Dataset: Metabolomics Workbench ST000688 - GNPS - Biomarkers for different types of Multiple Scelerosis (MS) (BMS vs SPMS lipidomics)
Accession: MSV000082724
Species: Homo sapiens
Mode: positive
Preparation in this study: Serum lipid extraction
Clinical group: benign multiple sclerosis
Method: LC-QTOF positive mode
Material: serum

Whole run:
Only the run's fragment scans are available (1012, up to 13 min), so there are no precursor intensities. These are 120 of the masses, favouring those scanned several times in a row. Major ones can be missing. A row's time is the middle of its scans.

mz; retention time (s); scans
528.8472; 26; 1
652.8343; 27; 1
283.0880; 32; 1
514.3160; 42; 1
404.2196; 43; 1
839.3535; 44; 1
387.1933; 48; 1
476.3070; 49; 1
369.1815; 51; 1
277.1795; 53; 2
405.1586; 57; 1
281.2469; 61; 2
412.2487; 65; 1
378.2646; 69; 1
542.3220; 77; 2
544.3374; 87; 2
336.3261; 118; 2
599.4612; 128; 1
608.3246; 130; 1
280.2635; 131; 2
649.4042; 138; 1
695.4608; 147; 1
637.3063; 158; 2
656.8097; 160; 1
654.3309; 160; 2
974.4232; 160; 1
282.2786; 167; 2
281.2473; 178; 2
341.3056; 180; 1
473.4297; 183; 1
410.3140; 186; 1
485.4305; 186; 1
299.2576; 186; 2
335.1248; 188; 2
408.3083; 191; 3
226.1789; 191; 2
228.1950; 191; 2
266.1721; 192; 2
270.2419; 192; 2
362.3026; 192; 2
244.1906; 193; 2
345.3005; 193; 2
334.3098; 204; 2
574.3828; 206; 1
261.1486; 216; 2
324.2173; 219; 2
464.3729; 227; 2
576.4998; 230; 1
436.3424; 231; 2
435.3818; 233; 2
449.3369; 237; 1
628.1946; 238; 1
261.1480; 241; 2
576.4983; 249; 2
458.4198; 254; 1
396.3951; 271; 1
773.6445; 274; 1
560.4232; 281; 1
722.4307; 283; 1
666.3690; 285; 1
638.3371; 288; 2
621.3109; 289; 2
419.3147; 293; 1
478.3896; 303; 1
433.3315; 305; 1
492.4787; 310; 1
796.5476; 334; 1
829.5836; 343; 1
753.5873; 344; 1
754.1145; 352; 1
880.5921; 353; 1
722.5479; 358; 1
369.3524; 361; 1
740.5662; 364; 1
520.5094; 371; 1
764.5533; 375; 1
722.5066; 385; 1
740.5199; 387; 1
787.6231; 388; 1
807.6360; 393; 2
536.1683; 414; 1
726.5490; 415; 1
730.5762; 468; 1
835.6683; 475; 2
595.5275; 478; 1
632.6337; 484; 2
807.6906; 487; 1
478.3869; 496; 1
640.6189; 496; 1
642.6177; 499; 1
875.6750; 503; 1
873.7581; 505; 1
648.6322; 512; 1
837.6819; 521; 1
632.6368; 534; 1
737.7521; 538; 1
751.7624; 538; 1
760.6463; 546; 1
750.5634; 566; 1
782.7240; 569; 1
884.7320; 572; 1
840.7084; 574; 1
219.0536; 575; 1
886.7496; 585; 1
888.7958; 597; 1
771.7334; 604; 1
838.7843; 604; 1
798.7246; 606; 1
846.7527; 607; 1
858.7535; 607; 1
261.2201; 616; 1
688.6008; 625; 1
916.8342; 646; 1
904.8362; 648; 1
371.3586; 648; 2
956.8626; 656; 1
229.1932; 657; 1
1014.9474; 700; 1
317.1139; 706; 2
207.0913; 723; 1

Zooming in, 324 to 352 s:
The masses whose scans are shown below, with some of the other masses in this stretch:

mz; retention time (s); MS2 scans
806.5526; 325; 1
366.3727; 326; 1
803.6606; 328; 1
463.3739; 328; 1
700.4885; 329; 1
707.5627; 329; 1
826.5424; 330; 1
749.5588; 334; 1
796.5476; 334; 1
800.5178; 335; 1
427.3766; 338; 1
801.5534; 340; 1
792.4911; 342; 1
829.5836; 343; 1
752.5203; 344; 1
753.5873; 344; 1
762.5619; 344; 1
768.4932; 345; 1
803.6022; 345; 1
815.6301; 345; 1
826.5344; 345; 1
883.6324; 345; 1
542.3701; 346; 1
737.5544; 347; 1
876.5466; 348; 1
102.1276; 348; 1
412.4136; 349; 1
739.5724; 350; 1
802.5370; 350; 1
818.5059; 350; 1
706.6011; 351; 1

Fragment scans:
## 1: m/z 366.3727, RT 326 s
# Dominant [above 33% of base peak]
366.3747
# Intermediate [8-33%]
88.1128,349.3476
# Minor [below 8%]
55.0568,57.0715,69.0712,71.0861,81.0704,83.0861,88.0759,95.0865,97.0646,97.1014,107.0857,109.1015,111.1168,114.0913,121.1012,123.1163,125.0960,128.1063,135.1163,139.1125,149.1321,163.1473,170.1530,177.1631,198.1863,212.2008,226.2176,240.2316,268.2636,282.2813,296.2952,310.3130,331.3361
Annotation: C24H48NO+; most likely C24H47NO as [M+H]+. No structure assigned. This scan alone may not settle the call.
Ranked candidates for C24H47NO [M+H]+: N-pentylnonadec-9-enamide, CCCCCCCCCC=CCCCCCCCC(=O)NCCCCC, p=0.13; other, p=0.87
Peak assignments: 366.3747: precursor; 349.3476: C24H45O+ (NH3 lost); 331.3361: C24H43+ (H2O + NH3 lost); 296.2952: C19H38NO+ (C5H10 lost); 268.2636: C17H34NO+ (C7H14 lost); 240.2316: C15H30NO+ (C9H18 lost); 226.2176: C14H28NO+ (C10H20 lost); 212.2008: C13H26NO+ (C11H22 lost); 198.1863: C12H24NO+ (C12H24 lost); 177.1631: C13H21+; 170.1530: C10H20NO+ (C14H28 lost); 163.1473: C12H19+; 149.1321: C11H17+; 139.1125: C9H15O+; 135.1163: C10H15+; 128.1063: C7H14NO+; 125.0960: C8H13O+; 123.1163: C9H15+; 121.1012: C9H13+; 114.0913: C6H12NO+; 111.1168: C8H15+; 109.1015: C8H13+; 107.0857: C8H11+; 97.1014: C7H13+; 97.0646: C6H9O+; 95.0865: C7H11+; 88.1128: C5H14N+; 88.0759: C4H10NO+; 83.0861: C6H11+; 81.0704: C6H9+; 71.0861: C5H11+

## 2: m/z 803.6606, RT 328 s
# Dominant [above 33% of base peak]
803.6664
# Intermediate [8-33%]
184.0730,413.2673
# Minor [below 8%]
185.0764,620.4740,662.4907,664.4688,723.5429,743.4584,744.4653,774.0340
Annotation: Tentatively the lipid SM 40:1;O3 (C45H91N2O7P, [M+H]+).
Peak assignments: 803.6664: precursor; 184.0730: C5H15NO4P+

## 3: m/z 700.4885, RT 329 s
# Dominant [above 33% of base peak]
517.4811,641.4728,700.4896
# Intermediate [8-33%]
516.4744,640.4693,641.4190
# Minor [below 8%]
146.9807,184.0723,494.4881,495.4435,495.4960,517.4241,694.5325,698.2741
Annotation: Likely the lipid PC 28:0 (C36H72NO8P, [M+Na]+). This scan alone may not settle the call.
Peak assignments: 700.4896: precursor; 641.4190: C33H63NaO8P+ (C3H9N lost); 517.4811: C31H65O5+ (C5H7NNaO3P lost); 146.9807: C2H5NaO4P+

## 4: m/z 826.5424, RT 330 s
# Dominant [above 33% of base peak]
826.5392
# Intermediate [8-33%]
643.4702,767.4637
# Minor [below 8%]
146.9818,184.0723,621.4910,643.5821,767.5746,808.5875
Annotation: C46H78NNaO8P+; most likely C46H78NO8P as [M+Na]+. No structure assigned. Class: Glycerophospholipids.
Peak assignments: 826.5392: precursor; 767.4637: C43H69NaO8P+ (C3H9N lost); 146.9818: C2H5NaO4P+

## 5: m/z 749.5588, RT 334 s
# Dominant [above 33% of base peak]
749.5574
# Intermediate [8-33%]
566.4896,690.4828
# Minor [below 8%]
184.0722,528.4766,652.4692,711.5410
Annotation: C41H79N2NaO6P+; most likely C41H79N2O6P as [M+Na]+. No structure assigned. Class: Sphingolipids.
Peak assignments: 749.5574: precursor; 690.4828: C38H70NNaO6P+ (C3H9N lost)

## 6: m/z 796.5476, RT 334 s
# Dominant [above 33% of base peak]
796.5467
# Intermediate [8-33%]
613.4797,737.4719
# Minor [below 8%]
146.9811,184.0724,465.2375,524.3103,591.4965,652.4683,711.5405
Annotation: [M+Na]+ of PC 34:2;O, C42H80NO9P.
Peak assignments: 796.5467: precursor; 737.4719: C39H71NaO9P+ (C3H9N lost); 524.3103: C26H48NNaO6P+; 465.2375: C23H39NaO6P+; 146.9811: C2H5NaO4P+

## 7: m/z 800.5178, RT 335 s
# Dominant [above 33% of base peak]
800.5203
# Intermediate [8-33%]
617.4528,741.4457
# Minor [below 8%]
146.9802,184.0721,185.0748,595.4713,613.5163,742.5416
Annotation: Tentatively the lipid PC 36:6 (C44H76NO8P, [M+Na]+).
Peak assignments: 800.5203: precursor; 741.4457: C41H67NaO8P+ (C3H9N lost)

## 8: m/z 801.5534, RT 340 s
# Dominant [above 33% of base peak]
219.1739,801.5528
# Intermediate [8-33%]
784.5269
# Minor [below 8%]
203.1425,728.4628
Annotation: Tentatively Irganox 3114, CC(C)(C)c1cc(Cn2c(=O)n(Cc3cc(C(C)(C)C)c(O)c(C(C)(C)C)c3)c(=O)n(Cc3cc(C(C)(C)C)c(O)c(C(C)(C)C)c3)c2=O)cc(C(C)(C)C)c1O (C48H69N3O6, [M+NH4]+). Class: Benzene and substituted derivatives.
Ranked candidates for C48H69N3O6 [M+NH4]+: Irganox 3114, CC(C)(C)c1cc(Cn2c(=O)n(Cc3cc(C(C)(C)C)c(O)c(C(C)(C)C)c3)c(=O)n(Cc3cc(C(C)(C)C)c(O)c(C(C)(C)C)c3)c2=O)cc(C(C)(C)C)c1O, p=0.65; other, p=0.35
Peak assignments: 801.5528: precursor; 784.5269: C48H70N3O6+ (NH3 lost); 219.1739: C15H23O+

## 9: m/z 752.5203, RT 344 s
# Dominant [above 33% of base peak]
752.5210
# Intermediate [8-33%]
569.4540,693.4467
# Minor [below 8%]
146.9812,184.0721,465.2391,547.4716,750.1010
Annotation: C40H76NNaO8P+; most likely C40H76NO8P as [M+Na]+. No structure assigned. Class: Glycerophospholipids.
Peak assignments: 752.5210: precursor; 693.4467: C37H67NaO8P+ (C3H9N lost); 146.9812: C2H5NaO4P+

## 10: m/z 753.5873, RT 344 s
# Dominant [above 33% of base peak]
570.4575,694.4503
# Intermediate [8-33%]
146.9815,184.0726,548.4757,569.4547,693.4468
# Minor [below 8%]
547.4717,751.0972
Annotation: Best ion formula, uncertain: C43H82N2O6P+.

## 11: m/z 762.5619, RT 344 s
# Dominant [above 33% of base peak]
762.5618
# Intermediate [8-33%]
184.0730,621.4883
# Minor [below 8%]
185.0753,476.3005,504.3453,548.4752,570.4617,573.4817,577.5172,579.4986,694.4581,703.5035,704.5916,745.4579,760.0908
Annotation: Tentatively the lipid PS O-35:1 (C41H80NO9P, [M+H]+).
Peak assignments: 762.5618: precursor; 621.4883: C34H70O7P+ (C7H11NO2 lost); 579.4986: C36H67O5+ (C5H14NO4P lost); 577.5172: C37H69O4+ (C4H12NO5P lost); 570.4617: C33H65NO4P+ (C8H16O5 lost); 476.3005: C20H47NO9P+; 184.0730: C5H15NO4P+

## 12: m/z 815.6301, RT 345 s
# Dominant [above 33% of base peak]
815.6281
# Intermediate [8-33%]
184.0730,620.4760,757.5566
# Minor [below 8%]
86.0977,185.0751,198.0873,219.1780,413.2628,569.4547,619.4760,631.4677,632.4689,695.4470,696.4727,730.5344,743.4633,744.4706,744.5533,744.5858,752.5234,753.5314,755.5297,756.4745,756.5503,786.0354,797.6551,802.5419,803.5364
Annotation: Best ion formula, uncertain: C45H88N2O8P+. This scan alone may not settle the call.
Peak assignments: 815.6281: precursor; 757.5566: C42H80NO8P+•; 756.5503: C42H79NO8P+ (C3H9N lost); 744.5533: C41H79NO8P+ (C4H9N lost); 730.5344: C40H77NO8P+ (C5H11N lost); 631.4677: C35H68O7P+ (C10H20N2O lost); 619.4760: C33H68N2O6P+ (C12H20O2 lost); 198.0873: C10H14O4+•; 184.0730: C5H15NO4P+

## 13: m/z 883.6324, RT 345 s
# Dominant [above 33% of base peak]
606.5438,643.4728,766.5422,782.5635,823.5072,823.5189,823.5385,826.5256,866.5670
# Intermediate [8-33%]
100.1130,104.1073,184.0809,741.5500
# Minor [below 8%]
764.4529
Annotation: Small ions: 104.1073 C5H14NO+, 100.1130 C6H14N+. Possible markers: 104.1073 (choline).

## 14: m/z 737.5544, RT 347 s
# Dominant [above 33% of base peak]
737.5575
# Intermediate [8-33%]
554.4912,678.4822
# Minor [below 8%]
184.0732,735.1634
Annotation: C40H79N2NaO6P+; most likely C40H79N2O6P as [M+Na]+. No structure assigned.
Peak assignments: 737.5575: precursor; 678.4822: C37H70NNaO6P+ (C3H9N lost)

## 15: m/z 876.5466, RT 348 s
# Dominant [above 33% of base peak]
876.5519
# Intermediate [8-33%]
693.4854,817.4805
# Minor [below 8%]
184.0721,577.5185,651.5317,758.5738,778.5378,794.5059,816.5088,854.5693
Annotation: C50H80NNaO8P+; most likely C50H80NO8P as [M+Na]+. No structure assigned. Class: Glycerophospholipids. This scan alone may not settle the call.
Peak assignments: 876.5519: precursor; 817.4805: C47H71NaO8P+ (C3H9N lost)

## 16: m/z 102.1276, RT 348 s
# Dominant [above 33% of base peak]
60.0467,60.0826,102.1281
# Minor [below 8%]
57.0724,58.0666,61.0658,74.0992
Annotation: Best ion formula, uncertain: C6H16N+.

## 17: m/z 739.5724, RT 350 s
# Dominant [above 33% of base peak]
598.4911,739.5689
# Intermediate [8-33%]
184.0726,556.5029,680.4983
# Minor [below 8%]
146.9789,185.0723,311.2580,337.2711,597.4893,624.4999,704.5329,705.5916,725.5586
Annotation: Likely the lipid SM 35:1;O2 (C40H81N2O6P, [M+Na]+).
Peak assignments: 739.5689: precursor; 725.5586: C39H79N2NaO6P+ (CH2 lost); 680.4983: C37H72NNaO6P+ (C3H9N lost)

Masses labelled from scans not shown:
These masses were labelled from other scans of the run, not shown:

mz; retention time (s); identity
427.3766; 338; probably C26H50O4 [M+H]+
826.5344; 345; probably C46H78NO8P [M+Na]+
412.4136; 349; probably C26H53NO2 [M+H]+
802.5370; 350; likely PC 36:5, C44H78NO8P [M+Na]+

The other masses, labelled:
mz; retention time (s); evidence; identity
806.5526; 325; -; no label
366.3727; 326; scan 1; probably C24H47NO [M+H]+
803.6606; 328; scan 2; tentatively SM 40:1;O3, C45H91N2O7P [M+H]+
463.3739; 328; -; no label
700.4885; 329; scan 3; likely PC 28:0, C36H72NO8P [M+Na]+
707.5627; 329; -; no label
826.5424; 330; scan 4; probably C46H78NO8P [M+Na]+
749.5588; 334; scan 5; probably C41H79N2O6P [M+Na]+
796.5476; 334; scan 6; PC 34:2;O, C42H80NO9P [M+Na]+
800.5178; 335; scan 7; tentatively PC 36:6, C44H76NO8P [M+Na]+
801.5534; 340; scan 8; tentatively Irganox 3114, C48H69N3O6 [M+NH4]+, usually a lab contaminant
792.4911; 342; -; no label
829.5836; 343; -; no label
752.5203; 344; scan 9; probably C40H76NO8P [M+Na]+
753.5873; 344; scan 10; tentatively C43H82N2O6P+
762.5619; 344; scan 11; tentatively PS O-35:1, C41H80NO9P [M+H]+
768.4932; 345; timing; probably [M+K]+ of the molecule that gives 752.5203 (C40H76NO8P)
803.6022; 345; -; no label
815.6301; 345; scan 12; tentatively C45H88N2O8P+
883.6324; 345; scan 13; no label
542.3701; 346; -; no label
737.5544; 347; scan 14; probably C40H79N2O6P [M+Na]+
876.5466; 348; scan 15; probably C50H80NO8P [M+Na]+
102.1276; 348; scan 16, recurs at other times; tentatively C6H16N+ (perhaps background, or a peak's tail)
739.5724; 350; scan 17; likely SM 35:1;O2, C40H81N2O6P [M+Na]+
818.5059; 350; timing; probably [M+K]+ of the molecule that gives 802.5370 (likely PC 36:5)
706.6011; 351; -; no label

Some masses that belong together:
- At 344 s, 2 masses probably come from one molecule, C40H76NO8P: 752.5203 [M+Na]+ and 768.4932 [M+K]+.
- At 350 s, 2 masses probably come from one molecule, likely PC 36:5 (C44H78NO8P): 802.5370 [M+Na]+ and 818.5059 [M+K]+.